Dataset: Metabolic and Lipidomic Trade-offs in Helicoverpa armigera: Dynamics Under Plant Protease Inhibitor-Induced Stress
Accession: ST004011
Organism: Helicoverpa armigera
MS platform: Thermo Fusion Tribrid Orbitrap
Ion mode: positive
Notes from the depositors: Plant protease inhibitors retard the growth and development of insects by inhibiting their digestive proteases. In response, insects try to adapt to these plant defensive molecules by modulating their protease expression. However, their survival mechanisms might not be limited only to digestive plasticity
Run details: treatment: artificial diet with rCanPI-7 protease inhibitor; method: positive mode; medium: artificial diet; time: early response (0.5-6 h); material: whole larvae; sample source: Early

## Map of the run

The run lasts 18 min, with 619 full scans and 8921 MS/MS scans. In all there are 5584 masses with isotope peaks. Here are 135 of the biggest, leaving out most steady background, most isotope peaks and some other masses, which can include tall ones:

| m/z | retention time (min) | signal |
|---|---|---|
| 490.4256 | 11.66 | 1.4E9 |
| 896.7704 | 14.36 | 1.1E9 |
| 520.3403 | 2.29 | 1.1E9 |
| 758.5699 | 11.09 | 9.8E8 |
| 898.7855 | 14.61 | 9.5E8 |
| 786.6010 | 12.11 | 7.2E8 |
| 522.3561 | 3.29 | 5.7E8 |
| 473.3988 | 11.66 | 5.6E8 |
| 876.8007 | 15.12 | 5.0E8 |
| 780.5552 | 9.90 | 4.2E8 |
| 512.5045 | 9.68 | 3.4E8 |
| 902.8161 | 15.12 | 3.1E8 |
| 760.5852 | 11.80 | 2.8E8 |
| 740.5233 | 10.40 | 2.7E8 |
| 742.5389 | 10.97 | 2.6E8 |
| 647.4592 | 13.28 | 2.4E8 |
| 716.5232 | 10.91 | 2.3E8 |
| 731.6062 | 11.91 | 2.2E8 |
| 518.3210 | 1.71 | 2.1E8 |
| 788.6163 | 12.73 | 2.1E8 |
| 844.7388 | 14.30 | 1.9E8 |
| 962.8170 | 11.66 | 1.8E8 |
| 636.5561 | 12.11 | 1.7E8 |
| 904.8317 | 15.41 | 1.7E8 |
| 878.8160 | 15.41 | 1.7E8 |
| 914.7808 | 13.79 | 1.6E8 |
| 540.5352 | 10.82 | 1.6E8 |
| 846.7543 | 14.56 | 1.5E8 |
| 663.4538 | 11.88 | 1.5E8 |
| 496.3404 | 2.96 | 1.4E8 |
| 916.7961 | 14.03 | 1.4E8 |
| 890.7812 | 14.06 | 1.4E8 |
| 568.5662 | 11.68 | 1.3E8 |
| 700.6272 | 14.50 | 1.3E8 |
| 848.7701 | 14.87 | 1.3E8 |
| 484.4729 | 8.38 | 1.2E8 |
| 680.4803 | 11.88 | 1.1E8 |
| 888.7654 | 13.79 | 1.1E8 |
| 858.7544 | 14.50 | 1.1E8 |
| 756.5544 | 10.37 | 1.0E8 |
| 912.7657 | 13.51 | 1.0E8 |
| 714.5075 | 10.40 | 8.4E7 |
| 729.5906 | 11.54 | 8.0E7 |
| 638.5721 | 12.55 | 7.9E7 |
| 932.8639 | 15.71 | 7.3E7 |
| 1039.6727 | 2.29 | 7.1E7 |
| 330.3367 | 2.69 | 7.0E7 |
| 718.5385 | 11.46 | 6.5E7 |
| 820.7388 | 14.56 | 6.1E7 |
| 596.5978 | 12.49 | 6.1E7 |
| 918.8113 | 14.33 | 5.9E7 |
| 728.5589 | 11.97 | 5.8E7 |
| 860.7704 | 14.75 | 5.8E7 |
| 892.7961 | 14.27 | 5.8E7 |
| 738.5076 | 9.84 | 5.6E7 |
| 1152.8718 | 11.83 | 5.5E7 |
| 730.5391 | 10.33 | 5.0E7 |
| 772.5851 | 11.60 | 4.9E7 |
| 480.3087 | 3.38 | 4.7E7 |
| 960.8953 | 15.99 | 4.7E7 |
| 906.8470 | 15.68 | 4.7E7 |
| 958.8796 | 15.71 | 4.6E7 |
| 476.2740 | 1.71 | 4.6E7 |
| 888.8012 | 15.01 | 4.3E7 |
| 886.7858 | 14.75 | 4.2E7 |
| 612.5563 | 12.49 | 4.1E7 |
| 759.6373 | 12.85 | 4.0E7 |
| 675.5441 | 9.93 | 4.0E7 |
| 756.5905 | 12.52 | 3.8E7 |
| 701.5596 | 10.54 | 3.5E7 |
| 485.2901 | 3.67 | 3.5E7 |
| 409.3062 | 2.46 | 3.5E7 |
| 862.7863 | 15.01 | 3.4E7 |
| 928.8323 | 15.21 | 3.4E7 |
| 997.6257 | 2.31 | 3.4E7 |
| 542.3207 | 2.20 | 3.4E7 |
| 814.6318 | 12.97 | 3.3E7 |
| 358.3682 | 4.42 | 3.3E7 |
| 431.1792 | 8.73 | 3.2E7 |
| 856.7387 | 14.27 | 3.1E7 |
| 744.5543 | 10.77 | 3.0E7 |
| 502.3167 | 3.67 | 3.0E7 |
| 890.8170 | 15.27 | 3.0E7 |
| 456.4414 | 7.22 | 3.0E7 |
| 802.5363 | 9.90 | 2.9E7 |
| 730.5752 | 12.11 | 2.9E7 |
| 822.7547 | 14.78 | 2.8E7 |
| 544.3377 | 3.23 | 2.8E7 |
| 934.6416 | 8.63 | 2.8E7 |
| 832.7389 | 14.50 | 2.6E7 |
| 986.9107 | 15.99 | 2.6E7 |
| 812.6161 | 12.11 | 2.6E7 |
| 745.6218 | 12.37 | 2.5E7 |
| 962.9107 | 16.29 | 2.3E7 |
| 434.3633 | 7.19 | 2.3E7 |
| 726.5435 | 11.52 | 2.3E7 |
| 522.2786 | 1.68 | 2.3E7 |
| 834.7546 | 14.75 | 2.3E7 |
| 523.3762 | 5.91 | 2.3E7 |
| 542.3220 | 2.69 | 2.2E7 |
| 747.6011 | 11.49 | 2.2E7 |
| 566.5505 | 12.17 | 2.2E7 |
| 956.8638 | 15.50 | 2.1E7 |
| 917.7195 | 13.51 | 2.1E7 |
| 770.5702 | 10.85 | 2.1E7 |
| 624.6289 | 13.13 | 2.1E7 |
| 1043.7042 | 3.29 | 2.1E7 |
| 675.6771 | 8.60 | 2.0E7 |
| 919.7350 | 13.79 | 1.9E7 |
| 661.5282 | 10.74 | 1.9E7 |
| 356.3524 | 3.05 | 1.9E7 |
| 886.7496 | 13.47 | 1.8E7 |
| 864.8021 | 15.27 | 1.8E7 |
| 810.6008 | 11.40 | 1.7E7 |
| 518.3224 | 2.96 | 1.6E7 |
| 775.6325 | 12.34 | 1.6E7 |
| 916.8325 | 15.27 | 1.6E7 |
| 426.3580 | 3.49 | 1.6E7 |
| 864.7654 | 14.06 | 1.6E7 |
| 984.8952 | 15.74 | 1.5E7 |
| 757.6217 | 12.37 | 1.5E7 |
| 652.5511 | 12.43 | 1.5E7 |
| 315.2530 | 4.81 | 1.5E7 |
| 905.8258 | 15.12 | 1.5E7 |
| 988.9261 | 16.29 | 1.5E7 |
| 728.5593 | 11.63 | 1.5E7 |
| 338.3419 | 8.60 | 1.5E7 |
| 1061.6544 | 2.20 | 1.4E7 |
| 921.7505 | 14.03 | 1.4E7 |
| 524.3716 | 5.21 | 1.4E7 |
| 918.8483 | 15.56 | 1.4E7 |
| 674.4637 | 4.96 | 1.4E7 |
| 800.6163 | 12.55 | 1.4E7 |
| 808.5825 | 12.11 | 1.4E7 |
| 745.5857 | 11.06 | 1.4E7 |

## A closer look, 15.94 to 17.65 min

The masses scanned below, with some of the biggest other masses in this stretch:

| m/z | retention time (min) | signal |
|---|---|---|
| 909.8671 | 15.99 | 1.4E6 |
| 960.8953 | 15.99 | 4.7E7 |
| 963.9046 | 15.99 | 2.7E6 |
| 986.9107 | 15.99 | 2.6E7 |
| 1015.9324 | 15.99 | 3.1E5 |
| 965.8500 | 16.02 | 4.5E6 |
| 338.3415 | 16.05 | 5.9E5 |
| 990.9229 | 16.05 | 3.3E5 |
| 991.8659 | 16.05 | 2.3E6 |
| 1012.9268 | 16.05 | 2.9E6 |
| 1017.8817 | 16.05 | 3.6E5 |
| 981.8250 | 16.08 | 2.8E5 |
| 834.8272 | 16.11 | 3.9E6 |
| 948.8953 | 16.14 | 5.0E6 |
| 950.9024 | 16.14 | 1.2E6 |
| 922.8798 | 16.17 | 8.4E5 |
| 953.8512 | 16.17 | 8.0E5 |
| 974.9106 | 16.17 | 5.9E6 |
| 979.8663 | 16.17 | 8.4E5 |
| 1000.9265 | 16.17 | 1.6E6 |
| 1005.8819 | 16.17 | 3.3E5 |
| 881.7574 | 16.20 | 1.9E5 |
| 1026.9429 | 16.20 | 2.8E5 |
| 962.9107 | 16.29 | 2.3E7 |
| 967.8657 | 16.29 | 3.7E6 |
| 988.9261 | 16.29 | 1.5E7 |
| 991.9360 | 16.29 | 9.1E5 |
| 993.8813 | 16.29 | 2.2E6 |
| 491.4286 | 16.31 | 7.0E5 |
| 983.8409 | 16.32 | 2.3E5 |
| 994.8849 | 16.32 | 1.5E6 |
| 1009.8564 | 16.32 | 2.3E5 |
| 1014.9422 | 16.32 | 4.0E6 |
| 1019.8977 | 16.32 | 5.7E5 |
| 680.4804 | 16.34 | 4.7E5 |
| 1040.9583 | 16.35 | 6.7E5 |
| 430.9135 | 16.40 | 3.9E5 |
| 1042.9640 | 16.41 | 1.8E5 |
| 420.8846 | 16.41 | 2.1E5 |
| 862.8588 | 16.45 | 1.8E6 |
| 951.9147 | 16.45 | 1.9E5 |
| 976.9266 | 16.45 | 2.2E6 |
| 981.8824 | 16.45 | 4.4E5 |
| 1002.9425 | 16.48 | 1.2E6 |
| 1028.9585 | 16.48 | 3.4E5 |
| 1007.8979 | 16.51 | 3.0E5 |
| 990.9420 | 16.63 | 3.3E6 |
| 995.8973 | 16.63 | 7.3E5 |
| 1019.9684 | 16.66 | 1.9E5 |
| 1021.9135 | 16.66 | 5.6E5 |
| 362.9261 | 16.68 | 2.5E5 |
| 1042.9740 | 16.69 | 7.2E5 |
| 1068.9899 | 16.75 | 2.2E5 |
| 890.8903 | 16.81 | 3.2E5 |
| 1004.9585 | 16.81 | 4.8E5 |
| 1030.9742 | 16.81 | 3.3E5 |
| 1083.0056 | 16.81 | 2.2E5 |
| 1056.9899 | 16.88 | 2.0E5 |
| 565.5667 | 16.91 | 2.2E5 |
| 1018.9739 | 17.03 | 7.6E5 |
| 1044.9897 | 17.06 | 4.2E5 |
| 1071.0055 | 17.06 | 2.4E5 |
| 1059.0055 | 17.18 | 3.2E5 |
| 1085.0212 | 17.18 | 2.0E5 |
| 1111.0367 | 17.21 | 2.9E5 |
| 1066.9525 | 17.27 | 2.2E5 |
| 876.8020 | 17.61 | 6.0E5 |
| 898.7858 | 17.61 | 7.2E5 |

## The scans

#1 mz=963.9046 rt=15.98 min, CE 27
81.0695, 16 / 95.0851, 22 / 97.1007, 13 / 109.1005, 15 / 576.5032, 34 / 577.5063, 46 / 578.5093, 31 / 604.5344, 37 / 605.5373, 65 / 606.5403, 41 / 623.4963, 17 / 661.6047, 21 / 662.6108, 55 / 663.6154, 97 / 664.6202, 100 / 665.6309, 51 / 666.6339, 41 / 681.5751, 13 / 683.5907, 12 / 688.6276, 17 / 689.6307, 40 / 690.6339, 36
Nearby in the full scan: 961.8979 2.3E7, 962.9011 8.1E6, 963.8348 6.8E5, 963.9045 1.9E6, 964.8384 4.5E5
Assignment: Composition C60H119N2O6+; not identified further. Another ion of the same compound would help confirm this.
Peaks:
- 81.0695 = C6H9+
- 95.0851 = C7H11+
- 97.1007 = C7H13+
- 109.1005 = C8H13+
- 578.5093 = C36H68NO4+
- 606.5403 = C38H72NO4+
- 661.6047 = C38H81N2O6+
- 664.6202 = C42H82NO4+
- 666.6339 = C42H84NO4+
- 681.5751 = C40H77N2O6+
- 683.5907 = C40H79N2O6+
- 690.6339 = C44H84NO4+

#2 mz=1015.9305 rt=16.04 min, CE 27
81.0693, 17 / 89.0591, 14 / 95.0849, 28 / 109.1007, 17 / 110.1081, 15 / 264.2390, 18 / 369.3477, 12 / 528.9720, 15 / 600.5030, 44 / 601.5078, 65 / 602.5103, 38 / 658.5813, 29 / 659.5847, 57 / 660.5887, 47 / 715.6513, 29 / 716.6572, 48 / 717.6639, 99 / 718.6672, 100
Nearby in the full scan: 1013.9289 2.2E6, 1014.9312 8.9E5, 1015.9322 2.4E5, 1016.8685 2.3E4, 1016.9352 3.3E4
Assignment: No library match. No confident formula. By mass alone: 109.1007 C8H13+, 95.0849 C7H11+, 89.0591 C4H9O2+, 81.0693 C6H9+.

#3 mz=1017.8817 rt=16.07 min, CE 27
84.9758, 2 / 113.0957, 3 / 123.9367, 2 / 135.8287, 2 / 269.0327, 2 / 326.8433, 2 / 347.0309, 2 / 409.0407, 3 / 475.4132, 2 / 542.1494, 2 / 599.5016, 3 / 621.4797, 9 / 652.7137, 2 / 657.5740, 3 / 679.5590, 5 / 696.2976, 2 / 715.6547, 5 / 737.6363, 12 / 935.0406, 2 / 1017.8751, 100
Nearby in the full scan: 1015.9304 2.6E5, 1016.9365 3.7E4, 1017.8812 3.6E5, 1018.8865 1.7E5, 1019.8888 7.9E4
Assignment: Best ion formula, uncertain: C65H118NaO6+.
Peaks:
- 113.0957 = C7H13O+
- 475.4132 = C31H55O3+
- 599.5016 = C39H67O4+
- 657.5740 = C41H78NaO4+
- 679.5590 = C43H76NaO4+
- 737.6363 = C47H86NaO4+
- 1017.8751 = precursor

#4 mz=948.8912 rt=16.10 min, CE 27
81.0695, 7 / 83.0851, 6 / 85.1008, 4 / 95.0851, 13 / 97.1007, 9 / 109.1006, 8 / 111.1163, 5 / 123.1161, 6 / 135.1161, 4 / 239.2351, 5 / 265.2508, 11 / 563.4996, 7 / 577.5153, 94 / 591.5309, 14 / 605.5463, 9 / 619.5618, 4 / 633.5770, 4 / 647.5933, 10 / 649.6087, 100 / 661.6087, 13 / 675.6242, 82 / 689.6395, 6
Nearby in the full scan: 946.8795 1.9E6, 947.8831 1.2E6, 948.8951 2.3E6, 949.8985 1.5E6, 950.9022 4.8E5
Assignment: Best ion formula, uncertain: C60H118NO6+.
Peaks:
- 81.0695 = C6H9+
- 83.0851 = C6H11+
- 95.0851 = C7H11+
- 97.1007 = C7H13+
- 109.1006 = C8H13+
- 111.1163 = C8H15+
- 123.1161 = C9H15+
- 239.2351 = C16H31O+
- 265.2508 = C18H33O+
- 563.4996 = C36H67O4+
- 577.5153 = C37H69O4+
- 591.5309 = C38H71O4+
- 605.5463 = C39H73O4+
- 647.5933 = C42H79O4+
- 649.6087 = C42H81O4+
- 661.6087 = C43H81O4+
- 675.6242 = C44H83O4+
- 689.6395 = C45H85O4+

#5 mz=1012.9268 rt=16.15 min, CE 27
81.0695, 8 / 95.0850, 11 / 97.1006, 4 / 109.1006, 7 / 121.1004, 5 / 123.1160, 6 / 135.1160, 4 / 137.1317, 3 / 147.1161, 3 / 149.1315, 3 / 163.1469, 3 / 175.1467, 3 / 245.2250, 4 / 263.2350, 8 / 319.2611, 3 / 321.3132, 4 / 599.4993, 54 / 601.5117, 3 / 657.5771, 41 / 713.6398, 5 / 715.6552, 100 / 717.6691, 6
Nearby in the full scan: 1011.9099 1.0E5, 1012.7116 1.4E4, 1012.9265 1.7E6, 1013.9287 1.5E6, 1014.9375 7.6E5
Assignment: triacylglycerol; TG 62:4; C65H118O6; [M+NH4]+.
Peaks:
- 81.0695 = C6H9+
- 95.0850 = C7H11+
- 97.1006 = C7H13+
- 109.1006 = C8H13+
- 121.1004 = C9H13+
- 123.1160 = C9H15+
- 263.2350 = C18H31O+
- 599.4993 = C39H67O4+
- 657.5771 = C43H77O4+
- 713.6398 = C47H85O4+
- 715.6552 = C47H87O4+

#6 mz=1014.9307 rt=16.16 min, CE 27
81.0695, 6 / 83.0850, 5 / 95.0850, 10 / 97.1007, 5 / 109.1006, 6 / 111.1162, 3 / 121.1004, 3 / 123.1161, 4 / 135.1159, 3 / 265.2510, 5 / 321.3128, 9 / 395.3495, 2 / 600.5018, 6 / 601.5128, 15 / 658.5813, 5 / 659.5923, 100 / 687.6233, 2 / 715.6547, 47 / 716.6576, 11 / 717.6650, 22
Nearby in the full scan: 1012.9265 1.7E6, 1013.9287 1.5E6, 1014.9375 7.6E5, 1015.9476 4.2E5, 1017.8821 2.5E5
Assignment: Best ion formula, uncertain: C65H122NO6+.

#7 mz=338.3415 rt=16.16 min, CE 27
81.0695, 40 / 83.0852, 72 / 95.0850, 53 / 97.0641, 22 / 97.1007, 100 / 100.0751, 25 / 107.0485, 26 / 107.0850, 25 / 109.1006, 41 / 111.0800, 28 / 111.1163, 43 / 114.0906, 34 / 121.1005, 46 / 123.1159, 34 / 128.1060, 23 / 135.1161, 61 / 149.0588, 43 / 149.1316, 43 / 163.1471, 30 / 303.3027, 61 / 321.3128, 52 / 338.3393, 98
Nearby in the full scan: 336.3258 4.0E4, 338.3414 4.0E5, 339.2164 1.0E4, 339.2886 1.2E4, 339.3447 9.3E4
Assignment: [M+H]+ of FA 22:1 amide, C22H43NO; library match, given at the level the spectrum supports. Belongs to fatty acid amide.
Peaks:
- 81.0695 = C6H9+
- 83.0852 = C6H11+
- 95.0850 = C7H11+
- 97.0641 = C6H9O+
- 97.1007 = C7H13+
- 100.0751 = C5H10NO+
- 107.0850 = C8H11+
- 109.1006 = C8H13+
- 111.0800 = C7H11O+
- 111.1163 = C8H15+
- 114.0906 = C6H12NO+
- 121.1005 = C9H13+
- 123.1159 = C9H15+
- 128.1060 = C7H14NO+
- 135.1161 = C10H15+
- 149.1316 = C11H17+
- 163.1471 = C12H19+
- 303.3027 = C22H39+ loss of H2O + NH3
- 321.3128 = C22H41O+ loss of NH3
- 338.3393 = precursor

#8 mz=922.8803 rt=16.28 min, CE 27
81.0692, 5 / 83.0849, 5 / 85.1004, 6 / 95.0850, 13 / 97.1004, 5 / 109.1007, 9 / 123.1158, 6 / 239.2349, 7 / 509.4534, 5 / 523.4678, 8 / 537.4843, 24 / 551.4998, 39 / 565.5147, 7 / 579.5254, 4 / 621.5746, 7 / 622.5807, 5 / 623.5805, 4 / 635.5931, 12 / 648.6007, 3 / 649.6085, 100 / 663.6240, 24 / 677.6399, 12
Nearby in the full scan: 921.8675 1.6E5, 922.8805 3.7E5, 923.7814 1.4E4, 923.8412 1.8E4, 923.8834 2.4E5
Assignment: Level 3: TG 55:0 | C58H112O6 | [M+NH4]+.
Peaks:
- 81.0692 = C6H9+
- 83.0849 = C6H11+
- 85.1004 = C6H13+
- 95.0850 = C7H11+
- 97.1004 = C7H13+
- 109.1007 = C8H13+
- 123.1158 = C9H15+
- 239.2349 = C16H31O+
- 509.4534 = C32H61O4+
- 523.4678 = C33H63O4+
- 537.4843 = C34H65O4+
- 551.4998 = C35H67O4+
- 565.5147 = C36H69O4+
- 635.5931 = C41H79O4+
- 649.6085 = C42H81O4+
- 663.6240 = C43H83O4+
- 677.6399 = C44H85O4+

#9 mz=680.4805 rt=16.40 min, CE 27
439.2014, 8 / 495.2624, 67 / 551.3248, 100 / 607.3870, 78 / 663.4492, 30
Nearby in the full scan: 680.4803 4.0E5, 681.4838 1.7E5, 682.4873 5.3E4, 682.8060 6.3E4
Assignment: [M+NH4]+ of C42H63O4P; probably Tris(2,4-di-tert-butylphenyl)phosphate, CC(C)(C)c1ccc(OP(=O)(Oc2ccc(C(C)(C)C)cc2C(C)(C)C)Oc2ccc(C(C)(C)C)cc2C(C)(C)C)c(C(C)(C)C)c1 or a near isomer. Class: Organic phosphoric acids and derivatives.
Structure candidates for C42H63O4P [M+NH4]+, most likely first:
- 0.41 Tris(2,4-di-tert-butylphenyl)phosphate, CC(C)(C)c1ccc(OP(=O)(Oc2ccc(C(C)(C)C)cc2C(C)(C)C)Oc2ccc(C(C)(C)C)cc2C(C)(C)C)c(C(C)(C)C)c1
- 0.04 tris(3,5-ditert-butylphenyl) phosphate, CC(C)(C)c1cc(OP(=O)(Oc2cc(C(C)(C)C)cc(C(C)(C)C)c2)Oc2cc(C(C)(C)C)cc(C(C)(C)C)c2)cc(C(C)(C)C)c1
- 0.55 something else
Peaks:
- 439.2014 = C26H32O4P+
- 495.2624 = C30H40O4P+ loss of C12H27N
- 551.3248 = C34H48O4P+ loss of C8H19N
- 607.3870 = C38H56O4P+ loss of C4H11N
- 663.4492 = C42H64O4P+ loss of NH3

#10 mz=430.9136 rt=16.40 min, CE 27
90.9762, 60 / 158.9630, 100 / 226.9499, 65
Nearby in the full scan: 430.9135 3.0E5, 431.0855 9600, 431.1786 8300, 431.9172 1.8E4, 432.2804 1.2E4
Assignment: Likely salt cluster ion.

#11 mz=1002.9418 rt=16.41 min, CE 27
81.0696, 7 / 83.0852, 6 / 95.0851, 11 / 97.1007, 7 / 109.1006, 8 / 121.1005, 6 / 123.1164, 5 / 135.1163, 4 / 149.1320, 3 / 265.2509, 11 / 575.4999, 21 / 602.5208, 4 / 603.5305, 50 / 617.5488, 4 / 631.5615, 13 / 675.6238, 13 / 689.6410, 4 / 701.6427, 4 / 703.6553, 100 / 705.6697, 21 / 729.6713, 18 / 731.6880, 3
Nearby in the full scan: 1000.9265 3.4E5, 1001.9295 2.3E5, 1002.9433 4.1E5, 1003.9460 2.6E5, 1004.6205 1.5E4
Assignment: Level 3: TG 61:2 | C64H120O6 | [M+NH4]+. Only the total of carbons and double bonds is known.
Peaks:
- 81.0696 = C6H9+
- 83.0852 = C6H11+
- 95.0851 = C7H11+
- 97.1007 = C7H13+
- 109.1006 = C8H13+
- 121.1005 = C9H13+
- 123.1164 = C9H15+
- 265.2509 = C18H33O+
- 575.4999 = C37H67O4+
- 603.5305 = C39H71O4+
- 617.5488 = C40H73O4+
- 631.5615 = C41H75O4+
- 675.6238 = C44H83O4+
- 701.6427 = C46H85O4+
- 703.6553 = C46H87O4+
- 705.6697 = C46H89O4+
- 729.6713 = C48H89O4+

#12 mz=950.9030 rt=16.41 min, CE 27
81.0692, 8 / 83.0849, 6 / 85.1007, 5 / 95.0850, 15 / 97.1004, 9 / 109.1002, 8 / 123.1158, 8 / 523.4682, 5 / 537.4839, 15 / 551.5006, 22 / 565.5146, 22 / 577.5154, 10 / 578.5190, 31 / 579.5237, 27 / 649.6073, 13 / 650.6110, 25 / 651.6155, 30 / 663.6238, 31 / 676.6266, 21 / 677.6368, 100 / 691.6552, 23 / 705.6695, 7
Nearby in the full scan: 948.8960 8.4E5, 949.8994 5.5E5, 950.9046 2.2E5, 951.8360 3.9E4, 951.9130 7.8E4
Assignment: Composition C60H118NO6+; not identified further. What was isolated is the M+2 isotope of that ion.

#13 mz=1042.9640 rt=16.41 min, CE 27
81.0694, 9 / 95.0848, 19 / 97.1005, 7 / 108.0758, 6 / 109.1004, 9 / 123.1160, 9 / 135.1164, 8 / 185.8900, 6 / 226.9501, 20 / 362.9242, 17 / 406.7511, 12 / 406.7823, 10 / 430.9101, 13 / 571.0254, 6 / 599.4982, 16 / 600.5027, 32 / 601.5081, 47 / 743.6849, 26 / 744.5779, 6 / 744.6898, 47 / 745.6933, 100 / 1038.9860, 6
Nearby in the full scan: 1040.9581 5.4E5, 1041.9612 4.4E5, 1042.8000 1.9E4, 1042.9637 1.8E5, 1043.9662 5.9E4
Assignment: Composition C67H126NO6+; not identified further. What was isolated is the M+2 isotope of that ion.

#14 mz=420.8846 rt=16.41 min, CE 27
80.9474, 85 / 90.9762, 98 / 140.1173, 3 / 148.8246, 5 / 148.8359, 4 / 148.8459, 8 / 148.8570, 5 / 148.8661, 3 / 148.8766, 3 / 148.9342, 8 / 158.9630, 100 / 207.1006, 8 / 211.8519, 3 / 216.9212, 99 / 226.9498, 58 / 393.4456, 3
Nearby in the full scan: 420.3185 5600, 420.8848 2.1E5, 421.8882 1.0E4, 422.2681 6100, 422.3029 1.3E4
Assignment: Likely inorganic or metal-containing ion.

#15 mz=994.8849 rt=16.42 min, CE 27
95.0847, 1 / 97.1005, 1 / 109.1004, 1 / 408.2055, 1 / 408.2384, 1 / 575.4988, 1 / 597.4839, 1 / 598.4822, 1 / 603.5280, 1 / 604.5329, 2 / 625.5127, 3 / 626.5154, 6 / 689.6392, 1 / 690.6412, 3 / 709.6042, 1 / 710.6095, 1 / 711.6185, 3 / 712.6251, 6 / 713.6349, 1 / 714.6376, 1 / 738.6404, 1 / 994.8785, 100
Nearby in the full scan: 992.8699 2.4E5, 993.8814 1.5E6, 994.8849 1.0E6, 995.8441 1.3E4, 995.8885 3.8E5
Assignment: Composition C63H118NaO6+; not identified further. What was isolated is the M+1 isotope of that ion.

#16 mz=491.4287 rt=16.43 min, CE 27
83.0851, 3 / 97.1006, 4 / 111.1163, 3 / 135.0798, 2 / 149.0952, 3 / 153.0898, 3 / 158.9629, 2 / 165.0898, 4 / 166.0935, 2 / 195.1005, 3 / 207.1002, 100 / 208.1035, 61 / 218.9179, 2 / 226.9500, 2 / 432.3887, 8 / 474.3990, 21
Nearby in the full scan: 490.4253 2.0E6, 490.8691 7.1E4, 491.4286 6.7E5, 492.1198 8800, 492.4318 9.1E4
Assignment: [M+NH4]+ of C31H52O3; a weak lead is alpha-TOCHOPHERYL ACETATE, CC(=O)Oc1c(C)c(C)c2c(c1C)CCC(C)(CCCC(C)CCCC(C)CCCC(C)C)O2 or something close to it. Class: Prenol lipids. What was isolated is the M+1 isotope of that ion.

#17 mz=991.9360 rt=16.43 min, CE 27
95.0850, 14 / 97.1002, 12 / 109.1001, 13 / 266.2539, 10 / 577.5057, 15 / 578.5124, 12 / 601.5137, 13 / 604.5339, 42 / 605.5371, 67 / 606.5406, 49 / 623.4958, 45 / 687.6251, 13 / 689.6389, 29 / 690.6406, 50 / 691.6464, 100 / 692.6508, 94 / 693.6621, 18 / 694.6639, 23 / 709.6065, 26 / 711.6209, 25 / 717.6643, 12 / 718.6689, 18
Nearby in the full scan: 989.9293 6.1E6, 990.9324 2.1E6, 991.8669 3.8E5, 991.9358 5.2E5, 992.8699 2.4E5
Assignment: Best ion formula, uncertain: C62H123N2O6+. Another ion of the same compound would help confirm this.
Peaks:
- 95.0850 = C7H11+
- 97.1002 = C7H13+
- 109.1001 = C8H13+
- 578.5124 = C36H68NO4+
- 601.5137 = C34H69N2O6+
- 606.5406 = C38H72NO4+
- 689.6389 = C45H85O4+
- 692.6508 = C44H86NO4+
- 709.6065 = C42H81N2O6+
- 711.6209 = C42H83N2O6+
- 718.6689 = C46H88NO4+

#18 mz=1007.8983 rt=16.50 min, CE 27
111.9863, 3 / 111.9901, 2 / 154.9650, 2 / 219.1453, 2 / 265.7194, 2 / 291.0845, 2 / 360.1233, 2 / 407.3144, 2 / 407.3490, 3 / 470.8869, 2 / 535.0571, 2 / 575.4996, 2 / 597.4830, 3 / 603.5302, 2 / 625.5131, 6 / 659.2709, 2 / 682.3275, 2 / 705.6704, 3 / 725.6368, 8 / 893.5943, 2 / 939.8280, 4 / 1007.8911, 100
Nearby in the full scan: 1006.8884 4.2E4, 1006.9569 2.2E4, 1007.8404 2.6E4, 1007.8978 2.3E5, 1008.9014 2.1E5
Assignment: Elutes with scan 11, and the two masses fit one molecule, C64H120O6, as [M+NH4]+ there and [M+Na]+ here. That would make the ion C64H120NaO6+.
Peaks:
- 407.3144 = C25H43O4+
- 407.3490 = C26H47O3+
- 597.4830 = C37H66NaO4+
- 625.5131 = C39H70NaO4+
- 725.6368 = C46H86NaO4+
- 939.8280 = C59H112NaO6+ loss of C5H8
- 1007.8911 = precursor

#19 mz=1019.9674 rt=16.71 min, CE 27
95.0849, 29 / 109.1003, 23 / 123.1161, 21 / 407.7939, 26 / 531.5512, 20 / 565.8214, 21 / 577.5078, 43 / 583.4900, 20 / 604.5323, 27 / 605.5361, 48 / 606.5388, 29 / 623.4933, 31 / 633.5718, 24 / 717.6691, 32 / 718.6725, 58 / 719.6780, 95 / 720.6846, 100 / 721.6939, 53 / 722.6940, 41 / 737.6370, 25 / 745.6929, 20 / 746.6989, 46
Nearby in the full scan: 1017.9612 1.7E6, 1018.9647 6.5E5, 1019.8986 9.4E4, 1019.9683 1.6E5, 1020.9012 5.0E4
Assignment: Composition C64H127N2O6+; not identified further. Another ion of the same compound would help confirm this.

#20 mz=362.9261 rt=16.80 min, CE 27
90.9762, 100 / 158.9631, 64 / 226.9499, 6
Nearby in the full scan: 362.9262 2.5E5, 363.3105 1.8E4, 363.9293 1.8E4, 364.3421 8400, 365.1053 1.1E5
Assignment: Likely salt cluster ion.

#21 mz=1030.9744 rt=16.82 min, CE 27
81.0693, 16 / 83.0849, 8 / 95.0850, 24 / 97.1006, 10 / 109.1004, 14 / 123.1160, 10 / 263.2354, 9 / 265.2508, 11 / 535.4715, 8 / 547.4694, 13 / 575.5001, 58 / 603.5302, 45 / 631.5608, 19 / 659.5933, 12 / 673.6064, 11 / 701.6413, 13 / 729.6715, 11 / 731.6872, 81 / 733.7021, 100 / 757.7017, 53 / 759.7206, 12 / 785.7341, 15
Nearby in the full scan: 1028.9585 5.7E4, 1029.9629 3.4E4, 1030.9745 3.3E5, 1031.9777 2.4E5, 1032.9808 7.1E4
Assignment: Likely formula C66H124O6 ([M+NH4]+, ion C66H128NO6+).
Peaks:
- 81.0693 = C6H9+
- 83.0849 = C6H11+
- 95.0850 = C7H11+
- 97.1006 = C7H13+
- 109.1004 = C8H13+
- 123.1160 = C9H15+
- 263.2354 = C18H31O+
- 265.2508 = C18H33O+
- 575.5001 = C37H67O4+
- 603.5302 = C39H71O4+
- 631.5608 = C41H75O4+
- 659.5933 = C43H79O4+
- 701.6413 = C46H85O4+
- 729.6715 = C48H89O4+
- 731.6872 = C48H91O4+
- 733.7021 = C48H93O4+
- 757.7017 = C50H93O4+
- 759.7206 = C50H95O4+
- 785.7341 = C52H97O4+

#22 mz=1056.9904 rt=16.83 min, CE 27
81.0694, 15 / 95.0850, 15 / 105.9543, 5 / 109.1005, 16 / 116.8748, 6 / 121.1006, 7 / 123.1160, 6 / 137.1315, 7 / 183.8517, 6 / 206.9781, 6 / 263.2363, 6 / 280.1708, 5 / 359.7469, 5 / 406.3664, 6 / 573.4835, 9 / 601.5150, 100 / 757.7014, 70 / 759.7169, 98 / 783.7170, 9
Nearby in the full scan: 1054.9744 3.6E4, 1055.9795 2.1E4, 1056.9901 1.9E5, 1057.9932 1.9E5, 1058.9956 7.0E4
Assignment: Best ion formula, uncertain: C68H130NO6+.
Peaks:
- 81.0694 = C6H9+
- 95.0850 = C7H11+
- 109.1005 = C8H13+
- 121.1006 = C9H13+
- 123.1160 = C9H15+
- 137.1315 = C10H17+
- 263.2363 = C18H31O+
- 406.3664 = C26H48NO2+
- 601.5150 = C39H69O4+
- 757.7014 = C50H93O4+
- 759.7169 = C50H95O4+
- 783.7170 = C52H95O4+

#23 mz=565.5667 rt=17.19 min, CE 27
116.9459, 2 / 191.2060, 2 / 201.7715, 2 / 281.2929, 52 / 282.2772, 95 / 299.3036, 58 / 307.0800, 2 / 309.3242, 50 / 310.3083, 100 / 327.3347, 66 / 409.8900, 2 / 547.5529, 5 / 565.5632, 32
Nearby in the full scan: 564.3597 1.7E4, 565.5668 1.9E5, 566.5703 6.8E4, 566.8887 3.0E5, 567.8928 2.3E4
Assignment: [M+H]+ of C36H72N2O2; a weak lead is N-[2-(hexadecanoylamino)ethyl]octadecanamide, CCCCCCCCCCCCCCCCCC(=O)NCCNC(=O)CCCCCCCCCCCCCCC or something close to it. Class: Fatty Acyls.
Peaks:
- 281.2929 = C18H37N2+
- 282.2772 = C18H36NO+
- 299.3036 = C18H39N2O+
- 309.3242 = C20H41N2+
- 310.3083 = C20H40NO+
- 327.3347 = C20H43N2O+
- 547.5529 = C36H71N2O+ loss of H2O
- 565.5632 = precursor

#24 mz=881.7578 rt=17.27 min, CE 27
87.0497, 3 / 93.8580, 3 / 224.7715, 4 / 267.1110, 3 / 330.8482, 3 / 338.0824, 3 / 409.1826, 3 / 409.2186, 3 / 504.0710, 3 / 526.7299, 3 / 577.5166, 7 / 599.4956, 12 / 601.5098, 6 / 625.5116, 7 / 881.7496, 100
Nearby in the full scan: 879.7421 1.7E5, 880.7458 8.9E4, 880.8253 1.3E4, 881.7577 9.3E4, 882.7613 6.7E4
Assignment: Composition C55H102NaO6+; not identified further. A better scan would help confirm this.

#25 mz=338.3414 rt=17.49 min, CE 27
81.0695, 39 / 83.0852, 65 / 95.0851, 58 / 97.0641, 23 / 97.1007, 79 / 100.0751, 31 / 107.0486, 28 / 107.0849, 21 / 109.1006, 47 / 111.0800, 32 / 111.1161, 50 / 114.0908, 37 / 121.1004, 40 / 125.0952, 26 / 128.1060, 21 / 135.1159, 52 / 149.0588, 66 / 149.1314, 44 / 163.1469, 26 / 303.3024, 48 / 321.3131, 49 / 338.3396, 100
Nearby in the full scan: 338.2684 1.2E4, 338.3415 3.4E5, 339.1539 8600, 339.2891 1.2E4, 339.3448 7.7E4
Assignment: Likely formula C22H43NO ([M+H]+, ion C22H44NO+). Class: Fatty Acyls.
Peaks:
- 81.0695 = C6H9+
- 83.0852 = C6H11+
- 95.0851 = C7H11+
- 97.0641 = C6H9O+
- 97.1007 = C7H13+
- 100.0751 = C5H10NO+
- 107.0849 = C8H11+
- 109.1006 = C8H13+
- 111.0800 = C7H11O+
- 111.1161 = C8H15+
- 114.0908 = C6H12NO+
- 121.1004 = C9H13+
- 125.0952 = C8H13O+
- 128.1060 = C7H14NO+
- 135.1159 = C10H15+
- 149.1314 = C11H17+
- 163.1469 = C12H19+
- 303.3024 = C22H39+ loss of H2O + NH3
- 321.3131 = C22H41O+ loss of NH3
- 338.3396 = precursor

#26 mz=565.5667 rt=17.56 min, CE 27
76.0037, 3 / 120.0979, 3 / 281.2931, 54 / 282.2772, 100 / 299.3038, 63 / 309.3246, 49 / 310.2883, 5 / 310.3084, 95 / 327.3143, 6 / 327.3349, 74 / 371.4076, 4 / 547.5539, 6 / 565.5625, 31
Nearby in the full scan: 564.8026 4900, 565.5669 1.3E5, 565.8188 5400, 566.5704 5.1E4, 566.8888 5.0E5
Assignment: [M+H]+ of C36H72N2O2; a weak lead is N-[2-(hexadecanoylamino)ethyl]octadecanamide, CCCCCCCCCCCCCCCCCC(=O)NCCNC(=O)CCCCCCCCCCCCCCC or something close to it. Class: Fatty Acyls.
Peaks:
- 281.2931 = C18H37N2+
- 282.2772 = C18H36NO+
- 299.3038 = C18H39N2O+
- 309.3246 = C20H41N2+
- 310.3084 = C20H40NO+
- 327.3349 = C20H43N2O+
- 547.5539 = C36H71N2O+ loss of H2O
- 565.5625 = precursor

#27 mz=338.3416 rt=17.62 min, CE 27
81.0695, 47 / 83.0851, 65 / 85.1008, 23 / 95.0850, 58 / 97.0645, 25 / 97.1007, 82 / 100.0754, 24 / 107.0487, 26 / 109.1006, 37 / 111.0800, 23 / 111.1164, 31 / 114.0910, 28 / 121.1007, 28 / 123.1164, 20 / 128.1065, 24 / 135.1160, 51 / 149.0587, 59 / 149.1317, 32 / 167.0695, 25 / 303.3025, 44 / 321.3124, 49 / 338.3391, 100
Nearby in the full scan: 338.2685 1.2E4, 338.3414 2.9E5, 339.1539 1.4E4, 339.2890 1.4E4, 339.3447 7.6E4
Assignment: Likely formula C22H43NO ([M+H]+, ion C22H44NO+). Class: Fatty Acyls.
Peaks:
- 81.0695 = C6H9+
- 83.0851 = C6H11+
- 85.1008 = C6H13+
- 95.0850 = C7H11+
- 97.0645 = C6H9O+
- 97.1007 = C7H13+
- 100.0754 = C5H10NO+
- 109.1006 = C8H13+
- 111.0800 = C7H11O+
- 111.1164 = C8H15+
- 114.0910 = C6H12NO+
- 121.1007 = C9H13+
- 123.1164 = C9H15+
- 128.1065 = C7H14NO+
- 135.1160 = C10H15+
- 149.1317 = C11H17+
- 303.3025 = C22H39+ loss of H2O + NH3
- 321.3124 = C22H41O+ loss of NH3
- 338.3391 = precursor

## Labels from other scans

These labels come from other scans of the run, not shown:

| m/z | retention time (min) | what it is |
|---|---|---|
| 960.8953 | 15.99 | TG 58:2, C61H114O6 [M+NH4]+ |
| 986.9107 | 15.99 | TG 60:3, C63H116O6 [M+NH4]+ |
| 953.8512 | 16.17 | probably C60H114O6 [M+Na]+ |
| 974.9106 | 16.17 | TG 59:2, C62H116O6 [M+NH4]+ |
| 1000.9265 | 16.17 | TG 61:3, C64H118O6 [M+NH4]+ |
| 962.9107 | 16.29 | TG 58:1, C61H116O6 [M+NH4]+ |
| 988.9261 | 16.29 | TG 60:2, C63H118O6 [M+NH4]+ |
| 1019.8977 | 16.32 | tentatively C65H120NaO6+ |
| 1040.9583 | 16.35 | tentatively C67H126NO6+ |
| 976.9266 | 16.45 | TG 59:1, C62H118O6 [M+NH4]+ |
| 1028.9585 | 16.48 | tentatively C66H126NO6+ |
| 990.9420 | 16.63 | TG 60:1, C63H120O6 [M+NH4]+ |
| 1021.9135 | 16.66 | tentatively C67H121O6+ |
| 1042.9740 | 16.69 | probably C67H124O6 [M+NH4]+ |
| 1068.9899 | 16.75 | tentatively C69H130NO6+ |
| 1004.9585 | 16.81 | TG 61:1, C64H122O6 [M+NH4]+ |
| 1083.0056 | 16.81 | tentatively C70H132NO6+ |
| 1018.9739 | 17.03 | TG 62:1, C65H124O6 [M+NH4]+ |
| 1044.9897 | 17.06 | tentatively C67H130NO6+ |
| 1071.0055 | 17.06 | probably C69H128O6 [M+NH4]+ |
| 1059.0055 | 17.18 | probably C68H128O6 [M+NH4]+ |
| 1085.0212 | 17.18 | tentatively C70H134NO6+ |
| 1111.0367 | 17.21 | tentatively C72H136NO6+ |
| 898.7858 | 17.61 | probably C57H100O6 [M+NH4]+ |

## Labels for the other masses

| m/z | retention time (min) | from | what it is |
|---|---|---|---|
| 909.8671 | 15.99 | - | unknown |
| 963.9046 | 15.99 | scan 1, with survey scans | probably an isotope peak of 960.8953, and not the ion that its scan alone suggests |
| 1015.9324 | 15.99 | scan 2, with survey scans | probably an isotope peak of 1012.9268 |
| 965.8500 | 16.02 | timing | probably [M+Na]+ of the molecule that gives 960.8953 (TG 58:2) |
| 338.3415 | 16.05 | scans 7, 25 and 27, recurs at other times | putatively FA 22:1 amide, C22H43NO [M+H]+, usually a lab contaminant (perhaps background, or a peak's tail) |
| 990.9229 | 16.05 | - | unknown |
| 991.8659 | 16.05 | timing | probably [M+Na]+ of the molecule that gives 986.9107 (TG 60:3) |
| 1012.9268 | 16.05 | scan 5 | TG 62:4, C65H118O6 [M+NH4]+ |
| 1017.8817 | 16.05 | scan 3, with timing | probably [M+Na]+ of the molecule that gives 1012.9268 (TG 62:4) |
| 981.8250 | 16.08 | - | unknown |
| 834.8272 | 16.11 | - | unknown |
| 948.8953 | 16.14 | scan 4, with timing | probably [M+NH4]+ of the molecule that gives 953.8512 (C60H114O6) |
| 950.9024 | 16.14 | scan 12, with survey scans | probably an isotope peak of 948.8953 |
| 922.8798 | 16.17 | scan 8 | TG 55:0, C58H112O6 [M+NH4]+ |
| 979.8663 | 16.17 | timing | probably [M+Na]+ of the molecule that gives 974.9106 (TG 59:2) |
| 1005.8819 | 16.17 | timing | probably [M+Na]+ of the molecule that gives 1000.9265 (TG 61:3) |
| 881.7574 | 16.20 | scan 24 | probably C55H102NaO6+ |
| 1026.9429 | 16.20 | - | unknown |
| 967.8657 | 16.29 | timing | probably [M+Na]+ of the molecule that gives 962.9107 (TG 58:1) |
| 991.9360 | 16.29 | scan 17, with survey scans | probably an isotope peak of 988.9261, and not the ion that its scan alone suggests |
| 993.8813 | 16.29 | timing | probably [M+Na]+ of the molecule that gives 988.9261 (TG 60:2) |
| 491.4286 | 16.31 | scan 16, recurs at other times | perhaps an isotope peak of C31H56NO3+ (perhaps background, or a peak's tail) |
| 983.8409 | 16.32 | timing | probably [M+K]+ of the molecule that gives 962.9107 (TG 58:1) |
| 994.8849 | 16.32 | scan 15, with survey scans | probably an isotope peak of 993.8813 |
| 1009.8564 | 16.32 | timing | probably [M+K]+ of the molecule that gives 988.9261 (TG 60:2) |
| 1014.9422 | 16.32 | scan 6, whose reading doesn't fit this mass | unknown |
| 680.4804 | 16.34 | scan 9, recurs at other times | likely Tris(2,4-di-tert-butylphenyl)phosphate or an isomer, C42H63O4P [M+NH4]+, usually a lab contaminant (perhaps background, or a peak's tail) |
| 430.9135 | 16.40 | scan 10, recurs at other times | probably a salt cluster ion (perhaps background, or a peak's tail) |
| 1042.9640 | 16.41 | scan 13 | perhaps an isotope peak of C67H126NO6+ |
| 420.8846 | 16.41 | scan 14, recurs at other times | probably an inorganic or metal-containing ion (perhaps background, or a peak's tail) |
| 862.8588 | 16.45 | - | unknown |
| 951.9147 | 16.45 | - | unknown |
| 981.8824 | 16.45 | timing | probably [M+Na]+ of the molecule that gives 976.9266 (TG 59:1) |
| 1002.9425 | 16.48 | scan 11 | TG 61:2, C64H120O6 [M+NH4]+ |
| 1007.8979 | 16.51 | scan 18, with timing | probably [M+Na]+ of the molecule that gives 1002.9425 (TG 61:2) |
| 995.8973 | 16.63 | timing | probably [M+Na]+ of the molecule that gives 990.9420 (TG 60:1) |
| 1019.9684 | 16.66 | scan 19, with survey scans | probably an isotope peak of 1016.9581, and not the ion that its scan alone suggests |
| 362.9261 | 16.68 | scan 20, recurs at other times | probably a salt cluster ion (perhaps background, or a peak's tail) |
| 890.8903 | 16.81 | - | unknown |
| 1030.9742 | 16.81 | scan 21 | probably C66H124O6 [M+NH4]+ |
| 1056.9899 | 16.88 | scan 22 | tentatively C68H130NO6+ |
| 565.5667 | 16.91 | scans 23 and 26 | tentatively N-[2-(hexadecanoylamino)ethyl]octadecanamide or an isomer, C36H72N2O2 [M+H]+, usually a lab contaminant |
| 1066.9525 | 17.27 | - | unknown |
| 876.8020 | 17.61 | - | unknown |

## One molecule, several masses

- At 15.99 min, 2 masses probably come from one molecule, TG 58:2 (C61H114O6): 960.8953 [M+NH4]+ and 965.8500 [M+Na]+.
- At 15.99 min, 2 masses probably come from one molecule, TG 60:3 (C63H116O6): 986.9107 [M+NH4]+ and 991.8659 [M+Na]+.
- At 16.05 min, 2 masses probably come from one molecule, TG 62:4 (C65H118O6): 1012.9268 [M+NH4]+ and 1017.8817 [M+Na]+.
- At 16.17 min, 2 masses probably come from one molecule, TG 59:2 (C62H116O6): 974.9106 [M+NH4]+ and 979.8663 [M+Na]+.
- At 16.17 min, 2 masses probably come from one molecule, TG 61:3 (C64H118O6): 1000.9265 [M+NH4]+ and 1005.8819 [M+Na]+.
- At 16.17 min, 2 masses probably come from one molecule, C60H114O6: 953.8512 [M+Na]+ and 948.8953 [M+NH4]+.
- At 16.29 min, 3 masses probably come from one molecule, TG 58:1 (C61H116O6): 962.9107 [M+NH4]+, 967.8657 [M+Na]+ and 983.8409 [M+K]+.
- At 16.29 min, 3 masses probably come from one molecule, TG 60:2 (C63H118O6): 988.9261 [M+NH4]+, 993.8813 [M+Na]+ and 1009.8564 [M+K]+.
- At 16.45 min, 2 masses probably come from one molecule, TG 59:1 (C62H118O6): 976.9266 [M+NH4]+ and 981.8824 [M+Na]+.
- At 16.48 min, 2 masses probably come from one molecule, TG 61:2 (C64H120O6): 1002.9425 [M+NH4]+ and 1007.8979 [M+Na]+.
- At 16.63 min, 2 masses probably come from one molecule, TG 60:1 (C63H120O6): 990.9420 [M+NH4]+ and 995.8973 [M+Na]+.